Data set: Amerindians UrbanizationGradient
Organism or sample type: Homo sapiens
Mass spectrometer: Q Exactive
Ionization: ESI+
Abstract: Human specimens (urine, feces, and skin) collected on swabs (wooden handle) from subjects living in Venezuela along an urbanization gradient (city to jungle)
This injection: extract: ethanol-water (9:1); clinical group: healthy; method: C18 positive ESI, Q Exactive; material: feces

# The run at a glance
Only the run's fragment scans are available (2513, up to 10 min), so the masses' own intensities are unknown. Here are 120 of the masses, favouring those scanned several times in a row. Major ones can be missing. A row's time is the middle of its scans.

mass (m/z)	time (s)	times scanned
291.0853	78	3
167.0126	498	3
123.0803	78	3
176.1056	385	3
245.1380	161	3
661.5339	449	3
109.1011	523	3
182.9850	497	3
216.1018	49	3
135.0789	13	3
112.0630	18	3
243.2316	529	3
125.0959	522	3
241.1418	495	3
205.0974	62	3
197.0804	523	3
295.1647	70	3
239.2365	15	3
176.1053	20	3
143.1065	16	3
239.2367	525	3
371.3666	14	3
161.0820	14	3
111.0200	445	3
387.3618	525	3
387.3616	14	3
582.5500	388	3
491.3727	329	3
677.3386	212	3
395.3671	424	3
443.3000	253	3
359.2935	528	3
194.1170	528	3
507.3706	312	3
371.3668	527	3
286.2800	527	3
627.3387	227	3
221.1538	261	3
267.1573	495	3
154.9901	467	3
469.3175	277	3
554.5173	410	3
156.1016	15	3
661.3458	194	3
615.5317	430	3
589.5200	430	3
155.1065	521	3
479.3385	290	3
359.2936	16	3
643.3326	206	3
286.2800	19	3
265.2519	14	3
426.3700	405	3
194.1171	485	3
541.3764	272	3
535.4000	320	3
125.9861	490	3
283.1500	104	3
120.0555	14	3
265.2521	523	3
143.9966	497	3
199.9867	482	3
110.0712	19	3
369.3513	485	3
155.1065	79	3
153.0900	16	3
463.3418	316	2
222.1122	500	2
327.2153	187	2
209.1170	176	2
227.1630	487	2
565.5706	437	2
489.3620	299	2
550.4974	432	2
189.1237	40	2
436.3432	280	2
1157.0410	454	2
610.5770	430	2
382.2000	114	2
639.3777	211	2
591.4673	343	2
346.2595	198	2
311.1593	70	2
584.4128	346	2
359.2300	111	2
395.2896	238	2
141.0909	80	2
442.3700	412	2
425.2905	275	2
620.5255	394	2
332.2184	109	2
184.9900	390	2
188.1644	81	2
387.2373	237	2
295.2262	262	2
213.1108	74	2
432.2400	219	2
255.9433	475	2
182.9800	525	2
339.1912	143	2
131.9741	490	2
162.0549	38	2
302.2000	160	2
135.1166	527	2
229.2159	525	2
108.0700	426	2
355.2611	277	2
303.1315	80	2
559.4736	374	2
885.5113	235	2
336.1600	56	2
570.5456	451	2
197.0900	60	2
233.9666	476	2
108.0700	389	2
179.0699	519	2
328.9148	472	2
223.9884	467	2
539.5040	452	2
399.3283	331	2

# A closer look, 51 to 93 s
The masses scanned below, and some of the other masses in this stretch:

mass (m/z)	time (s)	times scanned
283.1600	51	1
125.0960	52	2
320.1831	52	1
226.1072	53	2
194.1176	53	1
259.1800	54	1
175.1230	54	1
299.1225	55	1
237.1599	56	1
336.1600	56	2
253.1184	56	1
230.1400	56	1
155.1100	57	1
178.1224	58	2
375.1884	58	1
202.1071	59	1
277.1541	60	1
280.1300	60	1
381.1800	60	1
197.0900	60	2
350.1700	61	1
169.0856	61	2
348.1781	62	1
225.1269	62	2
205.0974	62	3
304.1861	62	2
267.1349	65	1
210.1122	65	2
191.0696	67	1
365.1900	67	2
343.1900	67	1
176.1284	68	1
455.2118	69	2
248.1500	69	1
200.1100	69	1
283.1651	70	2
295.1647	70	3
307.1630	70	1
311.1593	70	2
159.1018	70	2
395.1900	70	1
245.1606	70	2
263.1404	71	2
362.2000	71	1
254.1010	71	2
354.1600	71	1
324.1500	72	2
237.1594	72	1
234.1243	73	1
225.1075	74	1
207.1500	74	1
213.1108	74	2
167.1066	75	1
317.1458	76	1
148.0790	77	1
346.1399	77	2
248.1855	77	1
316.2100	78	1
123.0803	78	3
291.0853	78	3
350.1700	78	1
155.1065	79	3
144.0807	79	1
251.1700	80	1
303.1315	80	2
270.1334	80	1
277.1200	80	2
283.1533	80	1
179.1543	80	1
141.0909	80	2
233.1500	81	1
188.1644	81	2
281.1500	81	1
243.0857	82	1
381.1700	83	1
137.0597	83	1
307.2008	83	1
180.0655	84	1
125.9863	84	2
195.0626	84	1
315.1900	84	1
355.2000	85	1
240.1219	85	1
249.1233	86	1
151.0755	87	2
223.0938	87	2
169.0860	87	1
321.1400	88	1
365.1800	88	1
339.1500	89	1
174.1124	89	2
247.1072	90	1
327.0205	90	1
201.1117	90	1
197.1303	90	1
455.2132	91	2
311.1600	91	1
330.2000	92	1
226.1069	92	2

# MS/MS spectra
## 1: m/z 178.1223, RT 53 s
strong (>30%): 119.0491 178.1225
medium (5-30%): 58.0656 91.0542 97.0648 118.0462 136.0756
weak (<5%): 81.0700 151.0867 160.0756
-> Composition C11H16NO+; not identified further.
Peak assignments: 58.0656 C3H8N+; 81.0700 C6H9+ (C5H7NO lost); 91.0542 C7H7+ (C4H9NO lost); 97.0648 C6H9O+ (C5H7N lost); 119.0491 C8H7O+ (C3H9N lost); 136.0756 C8H10NO+ (C3H6 lost); 178.1225 C11H16NO+ (precursor)

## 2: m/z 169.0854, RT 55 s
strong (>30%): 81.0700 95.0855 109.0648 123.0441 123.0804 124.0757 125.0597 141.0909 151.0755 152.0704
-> Formula C9H12O3 ([M+H]+), rings plus double bonds: 4. No structure assigned.
Peak assignments: 81.0700 C6H9+ (C3H4O3 lost); 95.0855 C7H11+ (C2H2O3 lost); 109.0648 C7H9O+ (C2H4O2 lost); 123.0441 C7H7O2+ (C2H6O lost); 123.0804 C8H11O+ (CH2O2 lost); 125.0597 C7H9O2+ (C2H4O lost); 141.0909 C8H13O2+ (CO lost); 151.0755 C9H11O2+ (H2O lost)

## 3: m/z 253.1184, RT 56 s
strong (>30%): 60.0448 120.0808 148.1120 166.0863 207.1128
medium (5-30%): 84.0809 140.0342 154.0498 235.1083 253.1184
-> Formula C12H16N2O4, ion [M+H]+. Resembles Ser-phe (NC(CO)C(=O)NC(Cc1ccccc1)C(=O)O) but not peak for peak; possibly an isomer.
Peak assignments: 60.0448 C2H6NO+; 84.0809 C5H10N+; 120.0808 C8H10N+; 166.0863 C9H12NO2+ (C3H5NO2 lost); 207.1128 C11H15N2O2+ (CH2O2 lost); 235.1083 C12H15N2O3+ (H2O lost); 253.1184 C12H17N2O4+ (precursor)

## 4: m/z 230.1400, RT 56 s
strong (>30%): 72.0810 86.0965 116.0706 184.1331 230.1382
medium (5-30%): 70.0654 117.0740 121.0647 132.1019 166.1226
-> Ion C11H20NO4+, likely [M+H]+ of C11H19NO4; structure open. Class: Carboxylic acids and derivatives.
Peak assignments: 70.0654 C4H8N+; 72.0810 C4H10N+; 86.0965 C5H12N+; 116.0706 C5H10NO2+; 121.0647 C8H9O+; 132.1019 C6H14NO2+ (C5H6O2 lost); 166.1226 C10H16NO+ (CH2O2 + H2O lost); 184.1331 C10H18NO2+ (CH2O2 lost); 230.1382 C11H20NO4+ (precursor)

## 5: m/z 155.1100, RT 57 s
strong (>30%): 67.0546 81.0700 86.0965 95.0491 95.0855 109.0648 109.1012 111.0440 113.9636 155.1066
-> No confident match or formula.

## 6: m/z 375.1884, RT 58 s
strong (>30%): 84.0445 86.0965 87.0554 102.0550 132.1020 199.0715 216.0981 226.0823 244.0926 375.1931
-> [M+H]+ of C15H26N4O7; a weak lead is Asn-Glu-Ile, CCC(C)C(NC(=O)C(CCC(=O)O)NC(=O)C(N)CC(N)=O)C(=O)O or something close to it.
Chance of each structure for C15H26N4O7 [M+H]+: 0.34 Asn-Glu-Ile, CCC(C)C(NC(=O)C(CCC(=O)O)NC(=O)C(N)CC(N)=O)C(=O)O; 0.03 Asn-Glu-Leu, CC(C)CC(NC(=O)C(CCC(=O)O)NC(=O)C(N)CC(N)=O)C(=O)O; 0.63 something else
Peak assignments: 84.0445 C4H6NO+; 86.0965 C5H12N+; 87.0554 C3H7N2O+; 102.0550 C4H8NO2+; 132.1020 C6H14NO2+; 199.0715 C8H11N2O4+; 216.0981 C8H14N3O4+; 226.0823 C9H12N3O4+; 244.0926 C9H14N3O5+

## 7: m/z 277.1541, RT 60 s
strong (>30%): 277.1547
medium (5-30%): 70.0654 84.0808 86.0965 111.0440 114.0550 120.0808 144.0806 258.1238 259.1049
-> Ion formula probably C15H21N2O3+.
Peak assignments: 70.0654 C4H8N+; 84.0808 C5H10N+; 86.0965 C5H12N+; 111.0440 C6H7O2+; 114.0550 C5H8NO2+; 120.0808 C8H10N+; 144.0806 C10H10N+; 277.1547 C15H21N2O3+ (precursor)

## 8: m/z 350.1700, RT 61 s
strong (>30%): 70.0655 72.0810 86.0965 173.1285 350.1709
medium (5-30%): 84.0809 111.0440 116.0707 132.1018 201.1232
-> Formula candidates: C17H24N3O5+, score 0.75. Top candidate: [M+H]+ of C17H23N3O5. Under C17H24N3O5+: assigned ions: 201.1232 C9H17N2O3+, 173.1285 C8H17N2O2+, 132.1018 C6H14NO2+, 116.0707 C5H10NO2+, 111.0440 C6H7O2+, 86.0965 C5H12N+, 84.0809 C5H10N+, 72.0810 C4H10N+, 70.0655 C4H8N+.

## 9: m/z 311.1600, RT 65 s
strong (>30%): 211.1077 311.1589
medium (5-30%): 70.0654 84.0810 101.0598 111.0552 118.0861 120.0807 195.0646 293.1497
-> Ion C15H23N2O5+, likely [M+H]+ of C15H22N2O5; structure open. This scan alone may not settle the call.
Peak assignments: 70.0654 C4H8N+; 84.0810 C5H10N+; 101.0598 C5H9O2+; 111.0552 C5H7N2O+; 118.0861 C5H12NO2+; 120.0807 C8H10N+; 195.0646 C10H11O4+; 211.1077 C10H15N2O3+; 293.1497 C15H21N2O4+ (H2O lost); 311.1589 C15H23N2O5+ (precursor)

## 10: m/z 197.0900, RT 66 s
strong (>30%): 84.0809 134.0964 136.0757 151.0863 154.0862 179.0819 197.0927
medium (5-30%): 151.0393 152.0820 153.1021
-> Fragments with one fitting formula: 84.0809 C5H10N+.

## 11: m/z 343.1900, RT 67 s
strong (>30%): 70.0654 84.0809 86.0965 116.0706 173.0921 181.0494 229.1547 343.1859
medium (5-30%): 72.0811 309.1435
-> Ion formula probably C17H23N6O2+. The call may need more than this one scan.
Chance of each structure for C17H22N6O2 [M+H]+: 0.27 NC(N)=NCCCC1NC(=O)C(Cc2c[nH]c3ccccc23)NC1=O; 0.73 something else
Peak assignments: 70.0654 C4H8N+; 72.0811 C4H10N+; 84.0809 C5H10N+; 86.0965 C5H12N+; 116.0706 C5H10NO2+; 309.1435 C16H17N6O+; 343.1859 C17H23N6O2+ (precursor)

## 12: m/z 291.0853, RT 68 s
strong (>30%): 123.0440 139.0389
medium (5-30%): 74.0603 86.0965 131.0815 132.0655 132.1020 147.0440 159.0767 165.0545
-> Fragments with one fitting formula: 132.0655 C5H10NO3+, 86.0965 C5H12N+, 74.0603 C3H8NO+.

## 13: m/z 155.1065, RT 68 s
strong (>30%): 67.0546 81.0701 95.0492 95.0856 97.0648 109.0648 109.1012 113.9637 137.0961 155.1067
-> Neutral losses: H2O to 137.0961, CH2O2 to 109.1012, C2H6O to 109.0648, C2H4O2 to 95.0856. Fragments with one fitting formula: 109.1012 C8H13+, 95.0856 C7H11+, 81.0701 C6H9+, 67.0546 C5H7+.

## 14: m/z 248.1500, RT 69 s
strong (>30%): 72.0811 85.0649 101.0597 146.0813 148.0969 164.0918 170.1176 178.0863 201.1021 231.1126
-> Formula candidates: C11H22NO5+, score 0.75. Top candidate: [M+H]+ of C11H21NO5. Under C11H22NO5+: assigned ions: 178.0863 C10H12NO2+, 170.1176 C9H16NO2+, 164.0918 C6H14NO4+, 148.0969 C6H14NO3+, 146.0813 C6H12NO3+, 101.0597 C5H9O2+, 85.0649 C5H9O+, 72.0811 C4H10N+.

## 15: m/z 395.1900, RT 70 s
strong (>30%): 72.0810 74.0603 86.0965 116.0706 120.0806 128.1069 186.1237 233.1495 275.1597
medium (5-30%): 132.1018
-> Ion formula probably C18H27N4O6+. This scan alone may not settle the call.
Chance of each structure for C18H26N4O6 [M+H]+: 0.33 Gln-Thr-Phe, CC(O)C(NC(=O)C(N)CCC(N)=O)C(=O)NC(Cc1ccccc1)C(=O)O; 0.67 something else
Peak assignments: 72.0810 C4H10N+; 74.0603 C3H8NO+; 86.0965 C5H12N+; 116.0706 C5H10NO2+; 120.0806 C8H10N+; 128.1069 C7H14NO+; 132.1018 C6H14NO2+; 186.1237 C8H16N3O2+; 233.1495 C10H21N2O4+; 275.1597 C12H23N2O5+

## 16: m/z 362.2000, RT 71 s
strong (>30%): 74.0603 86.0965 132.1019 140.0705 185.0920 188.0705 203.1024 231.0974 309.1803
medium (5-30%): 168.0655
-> Fragments with one fitting formula: 86.0965 C5H12N+, 74.0603 C3H8NO+.

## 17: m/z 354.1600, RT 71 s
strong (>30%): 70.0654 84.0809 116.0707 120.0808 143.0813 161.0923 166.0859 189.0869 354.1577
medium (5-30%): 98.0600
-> Fragments with one fitting formula: 120.0808 C8H10N+, 116.0707 C5H10NO2+, 84.0809 C5H10N+, 70.0654 C4H8N+.

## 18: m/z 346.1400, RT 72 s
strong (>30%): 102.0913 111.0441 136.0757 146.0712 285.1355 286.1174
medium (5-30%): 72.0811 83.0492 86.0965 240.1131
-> Ion C17H20N3O5+, likely [M+H]+ of C17H19N3O5; structure open. This scan alone may not settle the call.
Peak assignments: 72.0811 C4H10N+; 83.0492 C5H7O+; 86.0965 C5H12N+; 102.0913 C5H12NO+; 111.0441 C6H7O2+; 136.0757 C8H10NO+; 146.0712 C8H8N3+; 240.1131 C14H14N3O+; 286.1174 C15H16N3O3+ (C2H4O2 lost)

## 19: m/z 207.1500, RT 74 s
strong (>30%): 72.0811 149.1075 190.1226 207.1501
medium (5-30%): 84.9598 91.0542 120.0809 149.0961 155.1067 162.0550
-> Ion C12H19N2O+, likely [M+H]+ of C12H18N2O; structure open.
Chance of each structure for C12H18N2O [M+H]+: 0.22 N-(4-aminobutyl)-2-phenylacetamide, NCCCCNC(=O)Cc1ccccc1 (in silico); 0.78 something else
Peak assignments: 72.0811 C4H10N+; 91.0542 C7H7+; 120.0809 C8H10N+ (C4H9NO lost); 149.0961 C10H13O+ (C2H6N2 lost); 149.1075 C9H13N2+ (C3H6O lost); 190.1226 C12H16NO+ (NH3 lost); 207.1501 C12H19N2O+ (precursor)

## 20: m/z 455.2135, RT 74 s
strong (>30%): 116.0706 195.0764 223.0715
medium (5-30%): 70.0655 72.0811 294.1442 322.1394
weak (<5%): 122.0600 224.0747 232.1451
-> Fragments with one fitting formula: 116.0706 C5H10NO2+, 72.0811 C4H10N+, 70.0655 C4H8N+. Formula candidates: C20H31N4O8+, score 0.22.

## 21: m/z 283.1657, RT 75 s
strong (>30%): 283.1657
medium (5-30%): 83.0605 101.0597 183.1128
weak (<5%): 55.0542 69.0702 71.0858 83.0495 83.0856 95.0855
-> Ion formula probably C14H23N2O4+. This scan alone may not settle the call.
Peak assignments: 55.0542 C4H7+; 69.0702 C5H9+; 71.0858 C5H11+; 83.0495 C5H7O+; 83.0605 C4H7N2+; 83.0856 C6H11+; 95.0855 C7H11+; 101.0597 C5H9O2+; 183.1128 C9H15N2O2+; 283.1657 C14H23N2O4+ (precursor)

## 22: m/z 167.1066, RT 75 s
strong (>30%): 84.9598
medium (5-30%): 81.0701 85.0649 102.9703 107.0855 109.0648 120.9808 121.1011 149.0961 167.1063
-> Ion C10H15O2+, likely [M+H]+ of C10H14O2; structure open. Some main peaks are unassigned, so the spectrum may be mixed.

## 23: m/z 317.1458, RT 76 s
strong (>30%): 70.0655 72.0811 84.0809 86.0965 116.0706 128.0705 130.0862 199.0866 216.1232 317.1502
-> Fragments with one fitting formula: 116.0706 C5H10NO2+, 86.0965 C5H12N+, 84.0809 C5H10N+, 72.0811 C4H10N+, 70.0655 C4H8N+. Formula candidates: C12H21N4O6+, score 0.08.

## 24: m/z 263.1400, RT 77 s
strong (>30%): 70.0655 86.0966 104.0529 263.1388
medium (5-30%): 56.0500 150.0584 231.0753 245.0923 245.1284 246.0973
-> Neutral losses: H2O to 245.1284. Formula candidates: C11H23N2O3S+, score 0.58. Top candidate: [M+H]+ of C11H22N2O3S. Under C11H23N2O3S+: peaks explained: 150.0584 C5H12NO2S+, 104.0529 C4H10NS+, 86.0966 C5H12N+, 70.0655 C4H8N+, 56.0500 C3H6N+.

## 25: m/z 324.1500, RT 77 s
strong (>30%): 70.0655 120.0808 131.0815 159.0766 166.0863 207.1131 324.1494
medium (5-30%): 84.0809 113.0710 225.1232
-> Fragments with one fitting formula: 120.0808 C8H10N+, 113.0710 C5H9N2O+, 84.0809 C5H10N+, 70.0655 C4H8N+.

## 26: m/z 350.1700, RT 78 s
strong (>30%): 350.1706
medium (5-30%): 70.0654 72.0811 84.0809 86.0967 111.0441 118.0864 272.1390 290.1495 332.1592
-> Ion formula probably C17H24N3O5+.
Peak assignments: 70.0654 C4H8N+; 72.0811 C4H10N+; 84.0809 C5H10N+; 86.0967 C5H12N+; 111.0441 C6H7O2+; 118.0864 C5H12NO2+; 272.1390 C15H18N3O2+ (C2H6O3 lost); 290.1495 C15H20N3O3+ (C2H4O2 lost); 332.1592 C17H22N3O4+ (H2O lost); 350.1706 C17H24N3O5+ (precursor)

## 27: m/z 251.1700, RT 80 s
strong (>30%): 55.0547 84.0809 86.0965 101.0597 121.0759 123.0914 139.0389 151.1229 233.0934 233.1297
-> Fragments with one fitting formula: 86.0965 C5H12N+, 84.0809 C5H10N+.

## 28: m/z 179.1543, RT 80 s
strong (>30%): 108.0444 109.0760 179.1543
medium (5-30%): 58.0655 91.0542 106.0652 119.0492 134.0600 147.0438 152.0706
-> Ion formula probably C11H19N2+.

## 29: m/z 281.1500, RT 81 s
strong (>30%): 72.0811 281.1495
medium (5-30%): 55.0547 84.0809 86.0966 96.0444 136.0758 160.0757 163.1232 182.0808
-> [M+H]+ of C14H20N2O4; probably Val-Tyr, CC(C)C(N)C(=O)NC(Cc1ccc(O)cc1)C(=O)O or a near isomer. Class: Carboxylic acids and derivatives.
Chance of each structure for C14H20N2O4 [M+H]+: 0.34 Val-Tyr, CC(C)C(N)C(=O)NC(Cc1ccc(O)cc1)C(=O)O; 0.66 something else
Peak assignments: 55.0547 C4H7+; 72.0811 C4H10N+; 84.0809 C5H10N+; 86.0966 C5H12N+; 96.0444 C5H6NO+; 136.0758 C8H10NO+; 160.0757 C10H10NO+; 163.1232 C10H15N2+; 182.0808 C9H12NO3+ (C5H9NO lost); 281.1495 C14H21N2O4+ (precursor)

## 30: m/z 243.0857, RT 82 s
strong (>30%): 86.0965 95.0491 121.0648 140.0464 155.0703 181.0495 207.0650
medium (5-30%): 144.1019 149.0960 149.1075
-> Neutral losses: 2 H2O to 207.0650.

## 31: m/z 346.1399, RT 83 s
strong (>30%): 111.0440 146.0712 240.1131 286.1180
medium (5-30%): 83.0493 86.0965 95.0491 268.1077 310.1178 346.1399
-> Ion C17H20N3O5+, likely [M+H]+ of C17H19N3O5; structure open.
Peak assignments: 83.0493 C5H7O+; 86.0965 C5H12N+; 95.0491 C6H7O+; 111.0440 C6H7O2+; 146.0712 C8H8N3+; 240.1131 C14H14N3O+; 268.1077 C15H14N3O2+ (C2H6O3 lost); 286.1180 C15H16N3O3+ (C2H4O2 lost); 310.1178 C17H16N3O3+ (2 H2O lost); 346.1399 C17H20N3O5+ (precursor)

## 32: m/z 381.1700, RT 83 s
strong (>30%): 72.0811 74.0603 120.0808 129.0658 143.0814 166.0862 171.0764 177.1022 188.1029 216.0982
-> Ion formula probably C24H21N4O+. Another ion of the same compound would help confirm this.

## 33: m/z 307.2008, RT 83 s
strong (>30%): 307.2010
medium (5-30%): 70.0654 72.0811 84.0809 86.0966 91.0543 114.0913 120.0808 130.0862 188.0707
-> Ion formula probably C17H27N2O3+. This scan alone may not settle the call.
Peak assignments: 70.0654 C4H8N+; 72.0811 C4H10N+; 84.0809 C5H10N+; 86.0966 C5H12N+; 91.0543 C7H7+; 114.0913 C6H12NO+; 120.0808 C8H10N+; 130.0862 C6H12NO2+; 307.2010 C17H27N2O3+ (precursor)

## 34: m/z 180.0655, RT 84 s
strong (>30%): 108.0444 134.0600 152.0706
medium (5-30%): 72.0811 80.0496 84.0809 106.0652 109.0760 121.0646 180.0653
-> Composition C9H10NO3+; not identified further.
Peak assignments: 80.0496 C5H6N+; 106.0652 C7H8N+ (C2H2O3 lost); 108.0444 C6H6NO+ (C3H4O2 lost); 121.0646 C8H9O+ (CHNO2 lost); 134.0600 C8H8NO+ (CH2O2 lost); 152.0706 C8H10NO2+ (CO lost); 180.0653 C9H10NO3+ (precursor)

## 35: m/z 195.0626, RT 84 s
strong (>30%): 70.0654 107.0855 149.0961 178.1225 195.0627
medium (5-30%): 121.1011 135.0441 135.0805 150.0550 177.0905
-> Unassigned.

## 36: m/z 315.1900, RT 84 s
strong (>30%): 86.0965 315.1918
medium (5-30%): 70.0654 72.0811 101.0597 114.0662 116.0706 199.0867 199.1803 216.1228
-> Fragments with one fitting formula: 116.0706 C5H10NO2+, 86.0965 C5H12N+, 72.0811 C4H10N+, 70.0654 C4H8N+. Formula candidates: C15H27N2O5+, score 0.14.

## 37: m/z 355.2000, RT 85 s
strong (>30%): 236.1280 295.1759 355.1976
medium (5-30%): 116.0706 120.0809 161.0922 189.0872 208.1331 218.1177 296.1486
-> Fragments with one fitting formula: 120.0809 C8H10N+, 116.0706 C5H10NO2+. Formula candidates: C16H27N4O5+, score 0.16.

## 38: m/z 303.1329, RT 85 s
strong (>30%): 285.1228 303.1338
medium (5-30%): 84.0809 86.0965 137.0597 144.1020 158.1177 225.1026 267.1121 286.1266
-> Comes out with scan 29, and together they fit one molecule, C14H20N2O4, as [M+H]+ there and [M+Na]+ here. So this ion is probably C14H20N2NaO4+.
Peak assignments: 84.0809 C5H10N+; 86.0965 C5H12N+; 137.0597 C8H9O2+; 144.1020 C7H14NO2+; 158.1177 C8H16NO2+; 225.1026 C14H13N2O+; 285.1228 C14H18N2NaO3+ (H2O lost); 303.1338 C14H20N2NaO4+ (precursor)

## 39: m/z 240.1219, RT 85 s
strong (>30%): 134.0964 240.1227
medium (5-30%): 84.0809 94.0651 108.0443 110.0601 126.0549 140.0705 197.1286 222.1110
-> Ion C12H18NO4+, likely [M+H]+ of C12H17NO4; structure open.
Peak assignments: 84.0809 C5H10N+; 94.0651 C6H8N+; 108.0443 C6H6NO+; 110.0601 C6H8NO+; 126.0549 C6H8NO2+; 134.0964 C9H12N+; 140.0705 C7H10NO2+; 222.1110 C12H16NO3+ (H2O lost); 240.1227 C12H18NO4+ (precursor)

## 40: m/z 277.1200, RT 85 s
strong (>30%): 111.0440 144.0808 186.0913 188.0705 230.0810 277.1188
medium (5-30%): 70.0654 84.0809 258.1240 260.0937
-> Ion C14H17N2O4+, likely [M+H]+ of C14H16N2O4; structure open.
Peak assignments: 70.0654 C4H8N+; 84.0809 C5H10N+; 111.0440 C6H7O2+; 144.0808 C10H10N+; 186.0913 C12H12NO+ (C2H5NO3 lost); 188.0705 C11H10NO2+ (C3H7NO2 lost); 230.0810 C13H12NO3+ (CH5NO lost); 260.0937 C14H14NO4+ (NH3 lost); 277.1188 C14H17N2O4+ (precursor)

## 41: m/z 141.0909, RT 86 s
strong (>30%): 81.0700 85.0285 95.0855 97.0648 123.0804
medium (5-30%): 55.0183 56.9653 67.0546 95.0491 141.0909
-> Composition C8H13O2+; not identified further.
Chance of each structure: 0.11 3-(oxan-2-yl)propanoic acid, O=C(O)CCC1CCCCO1 as [M+H-H2O]+; 0.10 Dimedone, CC1(C)CC(=O)CC(=O)C1 as [M+H]+; 0.06 5-(1-hydroxy-2-methylpropyl)oxolan-2-one, CC(C)C(O)C1CCC(=O)O1 as [M+H-H2O]+; 0.73 something else
Peak assignments: 55.0183 C3H3O+ (C5H10O lost); 67.0546 C5H7+ (C3H6O2 lost); 81.0700 C6H9+ (C2H4O2 lost); 85.0285 C4H5O2+ (C4H8 lost); 95.0491 C6H7O+ (C2H6O lost); 95.0855 C7H11+ (CH2O2 lost); 97.0648 C6H9O+ (C2H4O lost); 123.0804 C8H11O+ (H2O lost); 141.0909 C8H13O2+ (precursor)

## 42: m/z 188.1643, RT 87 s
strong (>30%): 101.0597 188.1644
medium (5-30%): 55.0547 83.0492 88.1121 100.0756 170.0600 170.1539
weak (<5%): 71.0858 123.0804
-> Ion C10H22NO2+, likely [M+H]+ of C10H21NO2; structure open.
Peak assignments: 55.0547 C4H7+; 71.0858 C5H11+; 83.0492 C5H7O+; 88.1121 C5H14N+; 100.0756 C5H10NO+ (C5H12O lost); 101.0597 C5H9O2+ (C5H13N lost); 170.1539 C10H20NO+ (H2O lost); 188.1644 C10H22NO2+ (precursor)

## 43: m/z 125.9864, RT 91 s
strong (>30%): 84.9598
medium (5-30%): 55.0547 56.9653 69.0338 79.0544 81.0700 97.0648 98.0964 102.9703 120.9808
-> Probably not a sample metabolite as such: calcium adduct ion, CaC3H4NO2+.

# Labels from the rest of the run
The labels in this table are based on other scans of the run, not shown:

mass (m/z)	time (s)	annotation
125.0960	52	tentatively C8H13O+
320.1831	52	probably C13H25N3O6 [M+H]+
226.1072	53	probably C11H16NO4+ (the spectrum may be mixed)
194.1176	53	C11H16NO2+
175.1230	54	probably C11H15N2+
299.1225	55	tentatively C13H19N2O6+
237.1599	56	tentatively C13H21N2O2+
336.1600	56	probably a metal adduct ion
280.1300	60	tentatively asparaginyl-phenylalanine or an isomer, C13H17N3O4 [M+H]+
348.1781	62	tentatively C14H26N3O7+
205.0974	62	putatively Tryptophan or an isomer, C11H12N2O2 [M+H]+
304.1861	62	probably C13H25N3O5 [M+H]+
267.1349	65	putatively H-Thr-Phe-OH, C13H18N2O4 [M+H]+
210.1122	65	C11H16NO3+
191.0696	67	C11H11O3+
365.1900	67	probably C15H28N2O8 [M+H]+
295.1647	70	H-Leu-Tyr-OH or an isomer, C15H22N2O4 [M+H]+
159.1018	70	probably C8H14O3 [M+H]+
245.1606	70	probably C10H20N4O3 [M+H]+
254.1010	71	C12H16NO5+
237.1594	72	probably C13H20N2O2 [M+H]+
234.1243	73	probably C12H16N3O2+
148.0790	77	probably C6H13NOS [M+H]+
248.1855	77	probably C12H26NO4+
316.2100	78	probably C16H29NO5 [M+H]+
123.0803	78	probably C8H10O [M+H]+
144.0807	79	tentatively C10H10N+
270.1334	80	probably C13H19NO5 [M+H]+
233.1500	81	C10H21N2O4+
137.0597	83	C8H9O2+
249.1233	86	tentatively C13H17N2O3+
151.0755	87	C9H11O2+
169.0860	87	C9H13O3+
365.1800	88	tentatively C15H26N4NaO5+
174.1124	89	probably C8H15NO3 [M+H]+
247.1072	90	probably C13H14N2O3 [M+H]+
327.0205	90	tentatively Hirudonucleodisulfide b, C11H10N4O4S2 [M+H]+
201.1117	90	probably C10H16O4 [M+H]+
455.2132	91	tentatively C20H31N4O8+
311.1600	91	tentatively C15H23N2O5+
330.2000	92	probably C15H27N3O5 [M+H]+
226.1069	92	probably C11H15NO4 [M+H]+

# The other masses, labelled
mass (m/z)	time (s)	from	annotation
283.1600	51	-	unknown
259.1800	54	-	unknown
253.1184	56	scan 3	tentatively Ser-phe or an isomer, C12H16N2O4 [M+H]+
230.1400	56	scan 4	probably C11H19NO4 [M+H]+
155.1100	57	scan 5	unknown
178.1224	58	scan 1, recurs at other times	C11H16NO+ (perhaps background, or a peak's tail)
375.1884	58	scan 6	tentatively Asn-Glu-Ile or an isomer, C15H26N4O7 [M+H]+
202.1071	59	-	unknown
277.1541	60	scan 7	tentatively C15H21N2O3+
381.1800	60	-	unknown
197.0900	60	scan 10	unknown
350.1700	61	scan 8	unknown
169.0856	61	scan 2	probably C9H12O3 [M+H]+
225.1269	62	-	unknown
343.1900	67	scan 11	tentatively C17H23N6O2+
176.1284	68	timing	probably [M+NH4]+ of the molecule that gives 159.1018 (C8H14O3)
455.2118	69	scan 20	unknown
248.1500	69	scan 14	unknown
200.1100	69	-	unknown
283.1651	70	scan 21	tentatively C14H23N2O4+
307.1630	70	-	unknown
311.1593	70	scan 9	probably C15H22N2O5 [M+H]+
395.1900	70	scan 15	tentatively C18H27N4O6+
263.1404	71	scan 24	unknown
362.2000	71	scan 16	unknown
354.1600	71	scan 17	unknown
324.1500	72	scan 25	unknown
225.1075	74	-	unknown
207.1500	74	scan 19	probably C12H18N2O [M+H]+
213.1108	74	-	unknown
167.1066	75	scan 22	probably C10H14O2 [M+H]+ (the spectrum may be mixed)
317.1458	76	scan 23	unknown
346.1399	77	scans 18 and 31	probably C17H19N3O5 [M+H]+
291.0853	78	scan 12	unknown
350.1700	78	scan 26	tentatively C17H24N3O5+
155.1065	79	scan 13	unknown
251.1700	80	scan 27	unknown
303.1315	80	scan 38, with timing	probably [M+Na]+ of the molecule that gives 281.1500 (likely Val-Tyr or an isomer)
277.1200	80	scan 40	probably C14H16N2O4 [M+H]+
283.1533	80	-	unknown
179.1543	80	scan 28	tentatively C11H19N2+
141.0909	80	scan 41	C8H13O2+
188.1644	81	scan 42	probably C10H21NO2 [M+H]+
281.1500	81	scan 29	likely Val-Tyr or an isomer, C14H20N2O4 [M+H]+
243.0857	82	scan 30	unknown
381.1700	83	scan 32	tentatively C24H21N4O+
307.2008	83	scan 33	tentatively C17H27N2O3+
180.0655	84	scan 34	C9H10NO3+
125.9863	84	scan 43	probably a calcium adduct ion
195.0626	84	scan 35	unknown
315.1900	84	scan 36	unknown
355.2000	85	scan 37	unknown
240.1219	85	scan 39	probably C12H17NO4 [M+H]+
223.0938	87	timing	probably [M+Na]+ of the molecule that gives 201.1117 (C10H16O4)
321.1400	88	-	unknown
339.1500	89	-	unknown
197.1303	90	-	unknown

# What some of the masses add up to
- At 70 s, 2 masses probably come from one molecule, C8H14O3: 159.1018 [M+H]+ and 176.1284 [M+NH4]+.
- At 81 s, 2 masses probably come from one molecule, likely Val-Tyr or an isomer (C14H20N2O4): 281.1500 [M+H]+ and 303.1315 [M+Na]+.
- At 90 s, 2 masses probably come from one molecule, C10H16O4: 201.1117 [M+H]+ and 223.0938 [M+Na]+.